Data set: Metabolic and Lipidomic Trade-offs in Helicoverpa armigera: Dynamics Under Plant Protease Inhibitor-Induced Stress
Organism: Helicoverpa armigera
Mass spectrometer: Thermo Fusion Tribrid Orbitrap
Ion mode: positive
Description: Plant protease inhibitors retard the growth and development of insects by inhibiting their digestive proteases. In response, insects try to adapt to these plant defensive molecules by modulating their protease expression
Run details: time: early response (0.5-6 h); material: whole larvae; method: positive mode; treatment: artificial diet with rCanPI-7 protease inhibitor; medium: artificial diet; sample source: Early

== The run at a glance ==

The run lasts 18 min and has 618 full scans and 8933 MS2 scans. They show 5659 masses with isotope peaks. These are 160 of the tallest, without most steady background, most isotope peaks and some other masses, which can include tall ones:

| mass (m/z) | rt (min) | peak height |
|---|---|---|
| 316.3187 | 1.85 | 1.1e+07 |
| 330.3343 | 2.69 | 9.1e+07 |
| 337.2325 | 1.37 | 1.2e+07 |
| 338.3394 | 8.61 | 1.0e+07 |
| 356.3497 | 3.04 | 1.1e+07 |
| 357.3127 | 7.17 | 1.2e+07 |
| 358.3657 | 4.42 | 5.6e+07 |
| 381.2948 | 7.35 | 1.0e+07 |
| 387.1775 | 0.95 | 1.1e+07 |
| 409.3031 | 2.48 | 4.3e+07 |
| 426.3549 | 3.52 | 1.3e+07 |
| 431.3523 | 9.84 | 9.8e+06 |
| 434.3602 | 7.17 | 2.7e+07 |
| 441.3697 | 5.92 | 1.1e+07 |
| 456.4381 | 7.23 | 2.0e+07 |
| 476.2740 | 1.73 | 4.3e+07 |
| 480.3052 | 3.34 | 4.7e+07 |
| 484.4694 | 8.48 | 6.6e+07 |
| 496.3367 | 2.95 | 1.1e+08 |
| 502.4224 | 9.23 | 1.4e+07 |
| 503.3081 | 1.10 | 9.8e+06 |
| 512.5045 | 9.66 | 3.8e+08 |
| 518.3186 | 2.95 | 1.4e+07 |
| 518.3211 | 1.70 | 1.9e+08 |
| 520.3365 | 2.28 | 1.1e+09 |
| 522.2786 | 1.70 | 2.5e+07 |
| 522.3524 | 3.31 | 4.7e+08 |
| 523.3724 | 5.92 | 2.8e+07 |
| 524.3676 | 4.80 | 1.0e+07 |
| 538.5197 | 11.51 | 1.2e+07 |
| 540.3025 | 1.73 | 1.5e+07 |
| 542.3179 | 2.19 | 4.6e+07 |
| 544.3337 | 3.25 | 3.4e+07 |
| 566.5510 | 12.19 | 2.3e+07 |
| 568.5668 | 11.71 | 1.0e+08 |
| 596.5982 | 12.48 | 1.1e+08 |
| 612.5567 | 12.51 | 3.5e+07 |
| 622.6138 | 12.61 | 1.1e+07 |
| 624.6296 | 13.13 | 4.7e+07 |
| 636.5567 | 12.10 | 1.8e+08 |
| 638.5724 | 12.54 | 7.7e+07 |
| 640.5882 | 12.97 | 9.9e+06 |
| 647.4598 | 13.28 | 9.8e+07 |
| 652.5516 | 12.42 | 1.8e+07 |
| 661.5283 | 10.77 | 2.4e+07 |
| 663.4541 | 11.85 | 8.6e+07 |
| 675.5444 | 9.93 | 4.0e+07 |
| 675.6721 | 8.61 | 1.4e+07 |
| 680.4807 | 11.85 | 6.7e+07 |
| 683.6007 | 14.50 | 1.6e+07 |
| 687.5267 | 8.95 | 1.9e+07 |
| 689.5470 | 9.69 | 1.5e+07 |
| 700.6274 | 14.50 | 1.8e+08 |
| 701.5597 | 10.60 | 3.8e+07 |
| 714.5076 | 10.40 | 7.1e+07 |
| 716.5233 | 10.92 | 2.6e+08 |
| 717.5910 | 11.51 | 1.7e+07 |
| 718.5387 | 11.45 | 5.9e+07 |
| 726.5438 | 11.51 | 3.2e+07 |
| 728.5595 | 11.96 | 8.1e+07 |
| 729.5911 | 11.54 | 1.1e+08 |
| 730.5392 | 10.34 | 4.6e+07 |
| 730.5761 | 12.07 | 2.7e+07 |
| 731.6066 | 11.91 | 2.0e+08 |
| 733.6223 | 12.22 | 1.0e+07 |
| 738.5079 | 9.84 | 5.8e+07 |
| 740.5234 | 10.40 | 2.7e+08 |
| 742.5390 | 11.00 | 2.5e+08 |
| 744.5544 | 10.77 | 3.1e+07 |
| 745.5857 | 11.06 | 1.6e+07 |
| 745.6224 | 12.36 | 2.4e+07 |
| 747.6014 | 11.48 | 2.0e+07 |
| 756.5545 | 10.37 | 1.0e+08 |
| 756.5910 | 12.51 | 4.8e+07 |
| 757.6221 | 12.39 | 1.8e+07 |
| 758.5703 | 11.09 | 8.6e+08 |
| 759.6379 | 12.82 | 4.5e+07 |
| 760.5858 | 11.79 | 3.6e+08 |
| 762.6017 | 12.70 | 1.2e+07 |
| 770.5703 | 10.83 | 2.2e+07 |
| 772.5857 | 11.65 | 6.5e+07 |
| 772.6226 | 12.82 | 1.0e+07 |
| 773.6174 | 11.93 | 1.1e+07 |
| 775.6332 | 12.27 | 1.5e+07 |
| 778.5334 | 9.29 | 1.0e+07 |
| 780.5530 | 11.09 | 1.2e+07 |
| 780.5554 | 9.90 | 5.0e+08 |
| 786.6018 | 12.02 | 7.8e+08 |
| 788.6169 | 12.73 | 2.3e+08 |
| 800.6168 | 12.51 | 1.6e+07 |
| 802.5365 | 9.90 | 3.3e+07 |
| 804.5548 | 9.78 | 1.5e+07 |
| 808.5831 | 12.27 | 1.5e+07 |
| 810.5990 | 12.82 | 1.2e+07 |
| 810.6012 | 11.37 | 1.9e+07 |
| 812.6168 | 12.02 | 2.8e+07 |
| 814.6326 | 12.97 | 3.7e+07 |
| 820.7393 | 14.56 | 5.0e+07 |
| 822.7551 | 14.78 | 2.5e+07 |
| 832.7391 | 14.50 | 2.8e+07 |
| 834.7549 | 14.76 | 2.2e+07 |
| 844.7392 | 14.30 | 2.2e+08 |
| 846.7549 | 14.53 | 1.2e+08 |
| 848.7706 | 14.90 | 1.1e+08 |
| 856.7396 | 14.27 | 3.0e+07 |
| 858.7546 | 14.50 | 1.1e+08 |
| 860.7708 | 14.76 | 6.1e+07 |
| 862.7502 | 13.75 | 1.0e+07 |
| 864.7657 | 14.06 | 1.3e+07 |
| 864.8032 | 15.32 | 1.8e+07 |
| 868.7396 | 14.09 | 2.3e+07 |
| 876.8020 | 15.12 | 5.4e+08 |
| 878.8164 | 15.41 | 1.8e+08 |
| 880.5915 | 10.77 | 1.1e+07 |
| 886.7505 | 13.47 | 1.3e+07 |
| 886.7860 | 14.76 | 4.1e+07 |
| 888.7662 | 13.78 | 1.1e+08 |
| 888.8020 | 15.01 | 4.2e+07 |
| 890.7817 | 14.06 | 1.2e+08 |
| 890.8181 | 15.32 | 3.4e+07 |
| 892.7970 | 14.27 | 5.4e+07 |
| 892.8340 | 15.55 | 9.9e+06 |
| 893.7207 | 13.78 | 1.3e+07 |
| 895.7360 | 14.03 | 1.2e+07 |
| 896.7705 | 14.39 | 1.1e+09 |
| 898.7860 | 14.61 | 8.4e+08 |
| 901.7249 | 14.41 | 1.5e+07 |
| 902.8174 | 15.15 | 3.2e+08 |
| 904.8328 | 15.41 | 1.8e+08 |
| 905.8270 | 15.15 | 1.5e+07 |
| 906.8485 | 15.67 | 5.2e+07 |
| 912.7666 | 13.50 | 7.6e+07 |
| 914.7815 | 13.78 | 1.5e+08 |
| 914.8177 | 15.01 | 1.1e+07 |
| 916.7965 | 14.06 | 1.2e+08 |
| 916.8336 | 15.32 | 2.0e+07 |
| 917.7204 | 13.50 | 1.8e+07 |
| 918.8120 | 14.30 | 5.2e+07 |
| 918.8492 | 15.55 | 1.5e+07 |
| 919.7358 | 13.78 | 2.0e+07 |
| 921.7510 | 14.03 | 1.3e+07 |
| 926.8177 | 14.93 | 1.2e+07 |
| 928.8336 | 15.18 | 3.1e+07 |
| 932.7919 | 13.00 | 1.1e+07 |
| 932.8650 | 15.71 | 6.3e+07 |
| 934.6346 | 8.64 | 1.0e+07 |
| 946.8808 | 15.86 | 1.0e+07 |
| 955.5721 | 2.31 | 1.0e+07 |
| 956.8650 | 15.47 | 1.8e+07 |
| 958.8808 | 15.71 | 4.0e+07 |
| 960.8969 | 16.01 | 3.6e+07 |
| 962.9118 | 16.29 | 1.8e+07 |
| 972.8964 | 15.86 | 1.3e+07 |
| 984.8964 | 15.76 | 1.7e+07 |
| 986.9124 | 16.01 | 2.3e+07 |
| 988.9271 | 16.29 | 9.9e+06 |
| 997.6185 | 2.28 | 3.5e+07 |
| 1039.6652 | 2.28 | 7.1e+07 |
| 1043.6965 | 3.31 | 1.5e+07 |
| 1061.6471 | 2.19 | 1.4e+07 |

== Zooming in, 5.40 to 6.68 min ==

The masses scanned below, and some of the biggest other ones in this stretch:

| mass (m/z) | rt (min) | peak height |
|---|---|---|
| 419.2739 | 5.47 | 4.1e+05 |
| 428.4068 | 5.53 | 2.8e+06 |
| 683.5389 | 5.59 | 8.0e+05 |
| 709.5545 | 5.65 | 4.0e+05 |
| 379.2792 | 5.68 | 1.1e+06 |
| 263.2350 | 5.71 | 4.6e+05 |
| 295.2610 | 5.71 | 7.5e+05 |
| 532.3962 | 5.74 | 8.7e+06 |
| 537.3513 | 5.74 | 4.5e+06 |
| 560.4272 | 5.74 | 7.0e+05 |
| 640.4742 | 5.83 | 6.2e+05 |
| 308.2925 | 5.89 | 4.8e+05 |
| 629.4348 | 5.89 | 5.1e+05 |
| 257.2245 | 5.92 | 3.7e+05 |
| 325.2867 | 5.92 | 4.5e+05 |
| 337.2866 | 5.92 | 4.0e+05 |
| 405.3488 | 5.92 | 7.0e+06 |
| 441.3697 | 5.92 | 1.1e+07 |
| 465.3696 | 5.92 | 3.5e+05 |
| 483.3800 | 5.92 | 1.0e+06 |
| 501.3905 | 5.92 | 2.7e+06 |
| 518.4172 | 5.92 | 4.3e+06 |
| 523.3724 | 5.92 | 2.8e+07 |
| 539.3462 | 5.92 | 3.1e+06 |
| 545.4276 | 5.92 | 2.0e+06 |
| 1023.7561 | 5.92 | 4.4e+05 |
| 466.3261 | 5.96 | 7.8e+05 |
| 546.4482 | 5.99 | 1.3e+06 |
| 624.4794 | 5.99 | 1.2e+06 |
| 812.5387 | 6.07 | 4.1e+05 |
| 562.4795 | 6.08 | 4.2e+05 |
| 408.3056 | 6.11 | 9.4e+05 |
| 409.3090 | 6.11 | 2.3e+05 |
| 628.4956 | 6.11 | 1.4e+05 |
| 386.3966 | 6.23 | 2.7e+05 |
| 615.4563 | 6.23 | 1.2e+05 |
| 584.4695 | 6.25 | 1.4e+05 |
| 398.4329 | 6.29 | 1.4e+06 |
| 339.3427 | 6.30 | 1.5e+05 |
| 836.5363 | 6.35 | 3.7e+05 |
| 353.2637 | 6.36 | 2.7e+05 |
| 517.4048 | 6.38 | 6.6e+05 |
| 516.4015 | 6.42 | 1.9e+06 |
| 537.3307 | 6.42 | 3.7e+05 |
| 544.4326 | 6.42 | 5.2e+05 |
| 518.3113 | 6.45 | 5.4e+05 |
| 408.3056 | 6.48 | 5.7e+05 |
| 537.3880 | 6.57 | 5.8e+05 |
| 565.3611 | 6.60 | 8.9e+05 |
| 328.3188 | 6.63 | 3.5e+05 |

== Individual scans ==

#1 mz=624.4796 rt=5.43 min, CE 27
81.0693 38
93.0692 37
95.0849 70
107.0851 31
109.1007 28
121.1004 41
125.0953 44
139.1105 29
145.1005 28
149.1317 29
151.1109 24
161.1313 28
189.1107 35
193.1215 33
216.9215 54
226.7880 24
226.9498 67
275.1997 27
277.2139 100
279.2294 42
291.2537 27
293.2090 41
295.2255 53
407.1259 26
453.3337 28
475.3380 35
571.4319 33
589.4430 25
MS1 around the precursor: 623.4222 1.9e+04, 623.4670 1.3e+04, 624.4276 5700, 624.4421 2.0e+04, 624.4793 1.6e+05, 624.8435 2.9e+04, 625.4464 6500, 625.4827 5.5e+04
Composition C36H66NO7+; not identified further. This scan alone may not settle the call. Estimated probability 0.90.
Assigned peaks:
- 81.0693 C6H9+
- 93.0692 C7H9+
- 95.0849 C7H11+
- 107.0851 C8H11+
- 109.1007 C8H13+
- 121.1004 C9H13+
- 125.0953 C8H13O+
- 139.1105 C9H15O+
- 145.1005 C11H13+
- 149.1317 C11H17+
- 151.1109 C10H15O+
- 161.1313 C12H17+
- 189.1107 C9H17O4+
- 193.1215 C12H17O2+
- 275.1997 C18H27O2+
- 277.2139 C18H29O2+
- 279.2294 C18H31O2+
- 293.2090 C18H29O3+
- 295.2255 C18H31O3+
- 571.4319 C36H59O5+ loss of 2 H2O + NH3
- 589.4430 C36H61O6+ loss of H2O + NH3

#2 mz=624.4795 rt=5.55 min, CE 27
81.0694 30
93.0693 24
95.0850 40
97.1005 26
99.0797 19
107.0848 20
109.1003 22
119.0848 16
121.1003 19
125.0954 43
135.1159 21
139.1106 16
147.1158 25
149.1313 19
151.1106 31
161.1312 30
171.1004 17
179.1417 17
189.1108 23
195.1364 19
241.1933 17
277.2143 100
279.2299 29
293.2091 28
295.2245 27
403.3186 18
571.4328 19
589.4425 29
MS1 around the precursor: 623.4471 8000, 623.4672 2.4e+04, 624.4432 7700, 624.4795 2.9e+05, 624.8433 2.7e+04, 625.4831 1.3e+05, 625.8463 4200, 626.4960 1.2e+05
Ion formula probably C36H66NO7+. Estimated probability 0.51.
Assigned peaks:
- 81.0694 C6H9+
- 93.0693 C7H9+
- 95.0850 C7H11+
- 97.1005 C7H13+
- 99.0797 C6H11O+
- 107.0848 C8H11+
- 109.1003 C8H13+
- 119.0848 C9H11+
- 121.1003 C9H13+
- 125.0954 C8H13O+
- 135.1159 C10H15+
- 139.1106 C9H15O+
- 147.1158 C11H15+
- 149.1313 C11H17+
- 151.1106 C10H15O+
- 161.1312 C12H17+
- 171.1004 C9H15O3+
- 179.1417 C12H19O+
- 189.1108 C9H17O4+
- 195.1364 C12H19O2+
- 241.1933 C18H25+
- 277.2143 C18H29O2+
- 279.2299 C18H31O2+
- 293.2091 C18H29O3+
- 295.2245 C18H31O3+
- 403.3186 C26H43O3+
- 571.4328 C36H59O5+ loss of 2 H2O + NH3
- 589.4425 C36H61O6+ loss of H2O + NH3

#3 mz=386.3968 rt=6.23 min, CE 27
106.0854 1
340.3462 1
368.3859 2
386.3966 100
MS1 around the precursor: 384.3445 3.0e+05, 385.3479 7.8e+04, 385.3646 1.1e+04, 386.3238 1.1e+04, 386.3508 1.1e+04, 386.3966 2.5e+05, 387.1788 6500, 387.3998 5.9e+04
Composition C24H52NO2+; not identified further. This scan alone may not settle the call. Estimated probability 0.91.
Assigned peaks:
- 106.0854 C4H12NO2+
- 368.3859 C24H50NO+ loss of H2O
- 386.3966 C24H52NO2+ precursor
Ranked candidates:
- lignoceric acid, CCCCCCCCCCCCCCCCCCCCCCCC(=O)O as [M+NH4]+ (0.12)
- 22-(2-hydroxyethylamino)docosan-1-ol, OCCCCCCCCCCCCCCCCCCCCCCNCCO as [M+H]+ (0.03)
- none of these (0.85)

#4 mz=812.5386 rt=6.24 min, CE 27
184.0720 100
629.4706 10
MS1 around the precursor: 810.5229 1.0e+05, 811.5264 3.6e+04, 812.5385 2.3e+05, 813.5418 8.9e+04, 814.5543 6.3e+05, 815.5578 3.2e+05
Tentatively CCCCCC=CCC1OC1CCCCCCCC(=O)OC(COC(=O)CCCCCCCCc1oc(CCC)c(C)c1C)COP(=O)([O-])OCC[N+](C)(C)C or a related isomer (C44H78NO10P, [M+H]+). Estimated probability 0.51.
Assigned peaks:
- 184.0720 C5H15NO4P+

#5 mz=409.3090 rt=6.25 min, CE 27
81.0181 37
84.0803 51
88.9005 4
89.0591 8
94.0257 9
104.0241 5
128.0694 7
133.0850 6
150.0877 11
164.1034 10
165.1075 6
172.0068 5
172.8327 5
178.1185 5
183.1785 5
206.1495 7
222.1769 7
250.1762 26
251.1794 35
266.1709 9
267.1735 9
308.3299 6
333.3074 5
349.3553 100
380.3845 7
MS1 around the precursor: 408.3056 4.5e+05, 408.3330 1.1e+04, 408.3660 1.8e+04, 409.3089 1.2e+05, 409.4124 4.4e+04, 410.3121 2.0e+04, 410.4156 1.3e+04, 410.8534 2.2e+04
By mass alone: 89.0591 C4H9O2+, 84.0803 C5H10N+. Possible markers: 84.0803 (lysine or pipecolate immonium).

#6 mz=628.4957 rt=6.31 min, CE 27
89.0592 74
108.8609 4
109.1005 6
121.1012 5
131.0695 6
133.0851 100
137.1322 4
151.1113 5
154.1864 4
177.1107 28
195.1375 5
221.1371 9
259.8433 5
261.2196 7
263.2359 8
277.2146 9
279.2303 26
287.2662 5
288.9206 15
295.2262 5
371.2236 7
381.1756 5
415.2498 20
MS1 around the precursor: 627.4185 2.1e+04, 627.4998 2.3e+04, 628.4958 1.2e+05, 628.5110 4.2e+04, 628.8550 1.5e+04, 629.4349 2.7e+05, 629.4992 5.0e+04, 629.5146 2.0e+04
Tentatively CCCCCCCCCCCCCCOCCOCCOCCOCCOCCOCCOCCOCCOCCO or a related isomer (C32H66O10, [M+NH4]+). Estimated probability 0.61.
Assigned peaks:
- 89.0592 C4H9O2+
- 109.1005 C8H13+
- 121.1012 C9H13+
- 131.0695 C6H11O3+
- 133.0851 C6H13O3+
- 137.1322 C10H17+
- 151.1113 C10H15O+
- 177.1107 C8H17O4+
- 195.1375 C12H19O2+
- 221.1371 C10H21O5+
- 261.2196 C18H29O+
- 263.2359 C18H31O+
- 277.2146 C18H29O2+
- 279.2303 C18H31O2+
- 295.2262 C18H31O3+
- 371.2236 C16H35O9+
- 415.2498 C18H39O10+

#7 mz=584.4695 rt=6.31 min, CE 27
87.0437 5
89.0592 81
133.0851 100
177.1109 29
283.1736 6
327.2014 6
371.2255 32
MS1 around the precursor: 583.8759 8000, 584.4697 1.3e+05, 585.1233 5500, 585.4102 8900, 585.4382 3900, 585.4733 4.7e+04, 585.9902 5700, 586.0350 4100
Tentatively CCCCCCCCCCCCCCOCCOCCOCCOCCOCCOCCOCCOCCO or a related isomer (C30H62O9, [M+NH4]+). Estimated probability 0.59.
Assigned peaks:
- 87.0437 C4H7O2+
- 89.0592 C4H9O2+
- 133.0851 C6H13O3+
- 177.1109 C8H17O4+
- 283.1736 C12H27O7+
- 327.2014 C14H31O8+
- 371.2255 C16H35O9+

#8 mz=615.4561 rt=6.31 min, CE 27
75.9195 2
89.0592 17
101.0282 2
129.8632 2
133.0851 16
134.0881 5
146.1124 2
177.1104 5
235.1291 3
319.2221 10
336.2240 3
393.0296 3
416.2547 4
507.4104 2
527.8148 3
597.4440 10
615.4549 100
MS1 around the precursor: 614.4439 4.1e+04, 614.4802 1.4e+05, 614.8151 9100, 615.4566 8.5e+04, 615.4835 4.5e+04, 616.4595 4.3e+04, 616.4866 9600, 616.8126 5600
Losses from the precursor: H2O to 597.4440. By mass alone: 89.0592 C4H9O2+. Possible markers: 89.0592 (polyethylene glycol unit).

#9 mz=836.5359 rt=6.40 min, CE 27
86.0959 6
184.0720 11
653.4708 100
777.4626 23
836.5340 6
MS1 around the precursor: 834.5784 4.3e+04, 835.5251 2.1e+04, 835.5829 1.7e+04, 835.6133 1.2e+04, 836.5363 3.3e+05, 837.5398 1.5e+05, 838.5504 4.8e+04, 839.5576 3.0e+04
Ion formula probably C44H80NNaO10P+. Another ion of the same compound would help confirm this. Estimated probability 0.57.
Assigned peaks:
- 86.0959 C5H12N+
- 777.4626 C41H71NaO10P+ loss of C3H9N
- 836.5340 C44H80NNaO10P+ precursor

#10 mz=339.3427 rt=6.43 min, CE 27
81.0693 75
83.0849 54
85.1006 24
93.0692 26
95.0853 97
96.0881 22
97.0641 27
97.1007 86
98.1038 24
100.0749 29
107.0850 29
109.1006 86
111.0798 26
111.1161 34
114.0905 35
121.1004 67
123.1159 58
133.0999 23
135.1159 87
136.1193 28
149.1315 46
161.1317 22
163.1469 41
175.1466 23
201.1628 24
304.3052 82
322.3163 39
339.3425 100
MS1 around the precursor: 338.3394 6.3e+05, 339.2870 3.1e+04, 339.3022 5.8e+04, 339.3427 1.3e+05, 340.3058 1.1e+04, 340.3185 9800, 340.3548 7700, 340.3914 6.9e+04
A weak lead: FA 22:1 amide, C22H43NO, [M+H]+. What was isolated is the M+1 isotope of that ion. Estimated probability 0.81.

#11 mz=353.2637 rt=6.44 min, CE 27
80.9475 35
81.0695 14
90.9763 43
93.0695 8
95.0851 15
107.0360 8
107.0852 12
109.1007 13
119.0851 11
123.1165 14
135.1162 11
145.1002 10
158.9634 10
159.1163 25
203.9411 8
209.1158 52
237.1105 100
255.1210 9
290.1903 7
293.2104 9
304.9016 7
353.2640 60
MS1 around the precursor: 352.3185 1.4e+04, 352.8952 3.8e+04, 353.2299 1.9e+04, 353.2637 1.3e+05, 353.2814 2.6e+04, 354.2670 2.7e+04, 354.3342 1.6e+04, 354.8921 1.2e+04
Ion formula probably C19H38NaO4+.

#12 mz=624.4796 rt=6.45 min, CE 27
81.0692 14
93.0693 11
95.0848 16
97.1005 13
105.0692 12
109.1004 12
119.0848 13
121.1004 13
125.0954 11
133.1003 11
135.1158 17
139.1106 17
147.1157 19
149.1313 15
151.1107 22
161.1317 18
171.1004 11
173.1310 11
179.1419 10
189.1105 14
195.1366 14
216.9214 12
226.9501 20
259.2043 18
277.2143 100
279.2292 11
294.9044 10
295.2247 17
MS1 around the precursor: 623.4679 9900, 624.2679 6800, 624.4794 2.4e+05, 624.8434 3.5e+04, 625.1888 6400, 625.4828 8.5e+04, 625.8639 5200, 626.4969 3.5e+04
Ion formula probably C36H66NO7+. Estimated probability 0.55.
Assigned peaks:
- 81.0692 C6H9+
- 93.0693 C7H9+
- 95.0848 C7H11+
- 97.1005 C7H13+
- 105.0692 C8H9+
- 109.1004 C8H13+
- 119.0848 C9H11+
- 121.1004 C9H13+
- 125.0954 C8H13O+
- 133.1003 C10H13+
- 135.1158 C10H15+
- 139.1106 C9H15O+
- 147.1157 C11H15+
- 149.1313 C11H17+
- 151.1107 C10H15O+
- 161.1317 C12H17+
- 171.1004 C9H15O3+
- 173.1310 C13H17+
- 179.1419 C12H19O+
- 189.1105 C9H17O4+
- 195.1366 C12H19O2+
- 259.2043 C18H27O+
- 277.2143 C18H29O2+
- 279.2292 C18H31O2+
- 295.2247 C18H31O3+

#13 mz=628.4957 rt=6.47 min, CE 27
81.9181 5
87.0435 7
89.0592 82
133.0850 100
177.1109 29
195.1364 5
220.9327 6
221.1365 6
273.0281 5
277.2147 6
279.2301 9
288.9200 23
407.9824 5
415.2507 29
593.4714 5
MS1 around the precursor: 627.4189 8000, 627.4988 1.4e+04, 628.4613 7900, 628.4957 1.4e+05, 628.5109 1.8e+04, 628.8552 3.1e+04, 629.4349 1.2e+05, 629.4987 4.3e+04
Tentatively CCCCCCCCCCCCCCOCCOCCOCCOCCOCCOCCOCCOCCOCCO or a related isomer (C32H66O10, [M+NH4]+). Estimated probability 0.64.
Assigned peaks:
- 87.0435 C4H7O2+
- 89.0592 C4H9O2+
- 133.0850 C6H13O3+
- 177.1109 C8H17O4+
- 195.1364 C12H19O2+
- 221.1365 C10H21O5+
- 277.2147 C18H29O2+
- 279.2301 C18H31O2+
- 415.2507 C18H39O10+

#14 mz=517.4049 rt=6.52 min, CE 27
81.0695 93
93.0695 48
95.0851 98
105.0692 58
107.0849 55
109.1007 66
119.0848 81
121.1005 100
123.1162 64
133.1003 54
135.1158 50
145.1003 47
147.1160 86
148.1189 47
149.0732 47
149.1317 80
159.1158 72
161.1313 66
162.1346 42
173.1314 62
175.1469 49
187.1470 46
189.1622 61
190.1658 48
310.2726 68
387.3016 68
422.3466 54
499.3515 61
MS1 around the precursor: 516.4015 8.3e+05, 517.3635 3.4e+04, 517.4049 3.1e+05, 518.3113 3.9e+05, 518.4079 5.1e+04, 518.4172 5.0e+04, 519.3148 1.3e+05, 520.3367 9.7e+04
By mass alone: 173.1314 C13H17+, 161.1313 C12H17+, 159.1158 C12H15+, 149.1317 C11H17+, 147.1160 C11H15+, 145.1003 C11H13+, 135.1158 C10H15+, 133.1003 C10H13+, 123.1162 C9H15+, 121.1005 C9H13+, 119.0848 C9H11+, 109.1007 C8H13+, 107.0849 C8H11+, 105.0692 C8H9+, 95.0851 C7H11+, 93.0695 C7H9+, 81.0695 C6H9+. Tentative formulas, best first: C36H53O2+ 0.38.

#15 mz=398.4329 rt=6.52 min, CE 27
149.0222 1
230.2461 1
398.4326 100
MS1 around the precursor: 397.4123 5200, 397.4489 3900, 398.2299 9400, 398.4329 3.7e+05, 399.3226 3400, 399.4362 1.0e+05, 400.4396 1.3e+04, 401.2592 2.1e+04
Ion formula probably C26H56NO+.

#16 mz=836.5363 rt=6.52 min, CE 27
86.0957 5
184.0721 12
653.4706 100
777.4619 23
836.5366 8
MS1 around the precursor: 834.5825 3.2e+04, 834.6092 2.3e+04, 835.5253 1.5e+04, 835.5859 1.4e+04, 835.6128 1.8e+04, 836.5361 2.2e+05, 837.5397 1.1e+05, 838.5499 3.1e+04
Ion formula probably C44H80NNaO10P+. Another ion of the same compound would help confirm this. Estimated probability 0.62.
Assigned peaks:
- 86.0957 C5H12N+
- 777.4619 C41H71NaO10P+ loss of C3H9N
- 836.5366 C44H80NNaO10P+ precursor

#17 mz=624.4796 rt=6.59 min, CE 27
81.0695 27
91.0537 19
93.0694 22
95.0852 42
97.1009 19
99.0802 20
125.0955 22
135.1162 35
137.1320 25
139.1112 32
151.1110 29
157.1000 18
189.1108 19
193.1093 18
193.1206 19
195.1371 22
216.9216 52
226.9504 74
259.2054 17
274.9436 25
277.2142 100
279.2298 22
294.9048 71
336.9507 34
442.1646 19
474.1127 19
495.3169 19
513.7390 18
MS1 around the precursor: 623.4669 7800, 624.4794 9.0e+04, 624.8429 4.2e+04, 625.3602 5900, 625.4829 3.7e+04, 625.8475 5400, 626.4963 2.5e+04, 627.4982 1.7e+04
Ion formula probably C36H66NO7+. Estimated probability 0.55.
Assigned peaks:
- 81.0695 C6H9+
- 91.0537 C7H7+
- 93.0694 C7H9+
- 95.0852 C7H11+
- 97.1009 C7H13+
- 99.0802 C6H11O+
- 125.0955 C8H13O+
- 135.1162 C10H15+
- 137.1320 C10H17+
- 139.1112 C9H15O+
- 151.1110 C10H15O+
- 157.1000 C12H13+
- 189.1108 C9H17O4+
- 193.1206 C12H17O2+
- 195.1371 C12H19O2+
- 259.2054 C18H27O+
- 277.2142 C18H29O2+
- 279.2298 C18H31O2+

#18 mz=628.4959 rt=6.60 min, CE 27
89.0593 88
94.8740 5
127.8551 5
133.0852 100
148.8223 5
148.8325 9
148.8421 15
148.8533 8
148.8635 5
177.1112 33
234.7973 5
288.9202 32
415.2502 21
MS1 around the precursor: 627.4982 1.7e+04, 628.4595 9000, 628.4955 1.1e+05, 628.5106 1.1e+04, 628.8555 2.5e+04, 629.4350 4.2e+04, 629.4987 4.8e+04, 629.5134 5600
Tentatively CCCCCCCCCCCCCCOCCOCCOCCOCCOCCOCCOCCOCCOCCO or a related isomer (C32H66O10, [M+NH4]+). Estimated probability 0.63.
Assigned peaks:
- 89.0593 C4H9O2+
- 133.0852 C6H13O3+
- 177.1112 C8H17O4+
- 415.2502 C18H39O10+

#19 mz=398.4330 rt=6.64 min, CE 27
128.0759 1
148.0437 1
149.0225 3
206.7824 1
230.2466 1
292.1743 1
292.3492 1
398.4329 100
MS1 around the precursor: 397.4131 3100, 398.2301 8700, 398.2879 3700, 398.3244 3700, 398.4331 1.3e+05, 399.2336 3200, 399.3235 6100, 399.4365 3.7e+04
Ion formula probably C26H56NO+. This scan alone may not settle the call.

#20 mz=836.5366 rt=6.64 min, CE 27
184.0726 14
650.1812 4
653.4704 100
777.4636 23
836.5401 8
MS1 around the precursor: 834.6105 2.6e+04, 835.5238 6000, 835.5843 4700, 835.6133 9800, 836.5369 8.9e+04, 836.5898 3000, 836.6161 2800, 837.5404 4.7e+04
Ion formula probably C44H80NNaO10P+. Another ion of the same compound would help confirm this. Estimated probability 0.76.
Assigned peaks:
- 777.4636 C41H71NaO10P+ loss of C3H9N
- 836.5401 C44H80NNaO10P+ precursor

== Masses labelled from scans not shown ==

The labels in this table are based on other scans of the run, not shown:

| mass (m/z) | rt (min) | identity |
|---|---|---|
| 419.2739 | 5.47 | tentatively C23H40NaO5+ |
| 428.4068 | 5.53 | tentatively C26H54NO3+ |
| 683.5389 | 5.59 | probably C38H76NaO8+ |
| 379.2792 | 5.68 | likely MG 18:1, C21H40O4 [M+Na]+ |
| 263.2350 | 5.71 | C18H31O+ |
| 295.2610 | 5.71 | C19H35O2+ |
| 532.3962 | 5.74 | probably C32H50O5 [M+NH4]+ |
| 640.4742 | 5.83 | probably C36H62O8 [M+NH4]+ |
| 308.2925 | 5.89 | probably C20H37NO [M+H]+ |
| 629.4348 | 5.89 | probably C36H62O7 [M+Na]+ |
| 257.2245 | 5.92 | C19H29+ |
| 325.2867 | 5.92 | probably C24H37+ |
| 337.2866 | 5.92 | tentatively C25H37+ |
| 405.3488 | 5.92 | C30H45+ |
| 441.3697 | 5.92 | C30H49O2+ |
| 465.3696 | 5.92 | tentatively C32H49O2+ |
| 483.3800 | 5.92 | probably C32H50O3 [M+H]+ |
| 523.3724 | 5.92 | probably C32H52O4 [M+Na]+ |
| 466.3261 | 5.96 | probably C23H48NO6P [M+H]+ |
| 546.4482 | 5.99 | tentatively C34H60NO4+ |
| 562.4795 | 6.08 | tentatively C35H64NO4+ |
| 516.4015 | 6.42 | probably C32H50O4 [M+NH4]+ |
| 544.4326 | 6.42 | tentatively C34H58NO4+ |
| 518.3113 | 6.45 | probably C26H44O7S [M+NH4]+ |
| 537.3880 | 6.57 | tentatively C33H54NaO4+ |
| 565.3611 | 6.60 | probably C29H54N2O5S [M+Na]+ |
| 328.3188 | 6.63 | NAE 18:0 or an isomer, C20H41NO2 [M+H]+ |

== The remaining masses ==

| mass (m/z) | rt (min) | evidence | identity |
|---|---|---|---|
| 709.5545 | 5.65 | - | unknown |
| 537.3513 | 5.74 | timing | probably [M+Na]+ of the molecule that gives 532.3962 (C32H50O5) |
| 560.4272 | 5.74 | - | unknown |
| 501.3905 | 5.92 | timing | probably [M+H]+ of the molecule that gives 523.3724 (C32H52O4) |
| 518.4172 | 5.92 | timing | probably [M+NH4]+ of the molecule that gives 523.3724 (C32H52O4) |
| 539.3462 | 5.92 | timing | probably [M+K]+ of the molecule that gives 523.3724 (C32H52O4) |
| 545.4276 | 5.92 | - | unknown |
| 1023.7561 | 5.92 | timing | probably [2M+Na]+ of the molecule that gives 523.3724 (C32H52O4) |
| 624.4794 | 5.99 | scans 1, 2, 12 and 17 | probably C36H66NO7+ |
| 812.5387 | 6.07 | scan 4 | tentatively CCCCCC=CCC1OC1CCCCCCCC(=O)OC(COC(=O)CCCCCCCCc1oc(CCC)c(C)c1C)COP(=O)([O-])OCC[N+](C)(C)C or an isomer, C44H78NO10P [M+H]+ |
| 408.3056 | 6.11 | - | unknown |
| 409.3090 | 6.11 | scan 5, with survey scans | probably an isotope peak of 408.3056 |
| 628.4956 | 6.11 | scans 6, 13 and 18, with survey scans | probably an isotope peak of 626.4968, and not the ion that its scan alone suggests |
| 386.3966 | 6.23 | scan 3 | probably C24H52NO2+ |
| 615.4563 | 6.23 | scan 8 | unknown |
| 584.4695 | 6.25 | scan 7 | tentatively CCCCCCCCCCCCCCOCCOCCOCCOCCOCCOCCOCCOCCO or an isomer, C30H62O9 [M+NH4]+, usually a lab contaminant |
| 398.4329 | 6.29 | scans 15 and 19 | tentatively C26H56NO+ |
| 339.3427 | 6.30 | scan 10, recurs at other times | perhaps an isotope peak of C22H44NO+ (perhaps background, or a peak's tail) |
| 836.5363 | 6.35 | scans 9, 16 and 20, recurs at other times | tentatively C44H80NNaO10P+ (perhaps background, or a peak's tail) |
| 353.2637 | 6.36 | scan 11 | tentatively C19H38NaO4+ |
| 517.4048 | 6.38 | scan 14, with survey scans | probably an isotope peak of 516.4015 |
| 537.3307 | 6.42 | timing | probably [M+K]+ of the molecule that gives 516.4015 (C32H50O4) |
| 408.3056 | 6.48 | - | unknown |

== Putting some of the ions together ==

- At 5.74 min, 2 masses probably come from one molecule, C32H50O5: 532.3962 [M+NH4]+ and 537.3513 [M+Na]+.
- At 5.92 min, 5 masses probably come from one molecule, C32H52O4: 523.3724 [M+Na]+, 501.3905 [M+H]+, 518.4172 [M+NH4]+, 539.3462 [M+K]+ and 1023.7561 [2M+Na]+.
- At 6.42 min, 2 masses probably come from one molecule, C32H50O4: 516.4015 [M+NH4]+ and 537.3307 [M+K]+.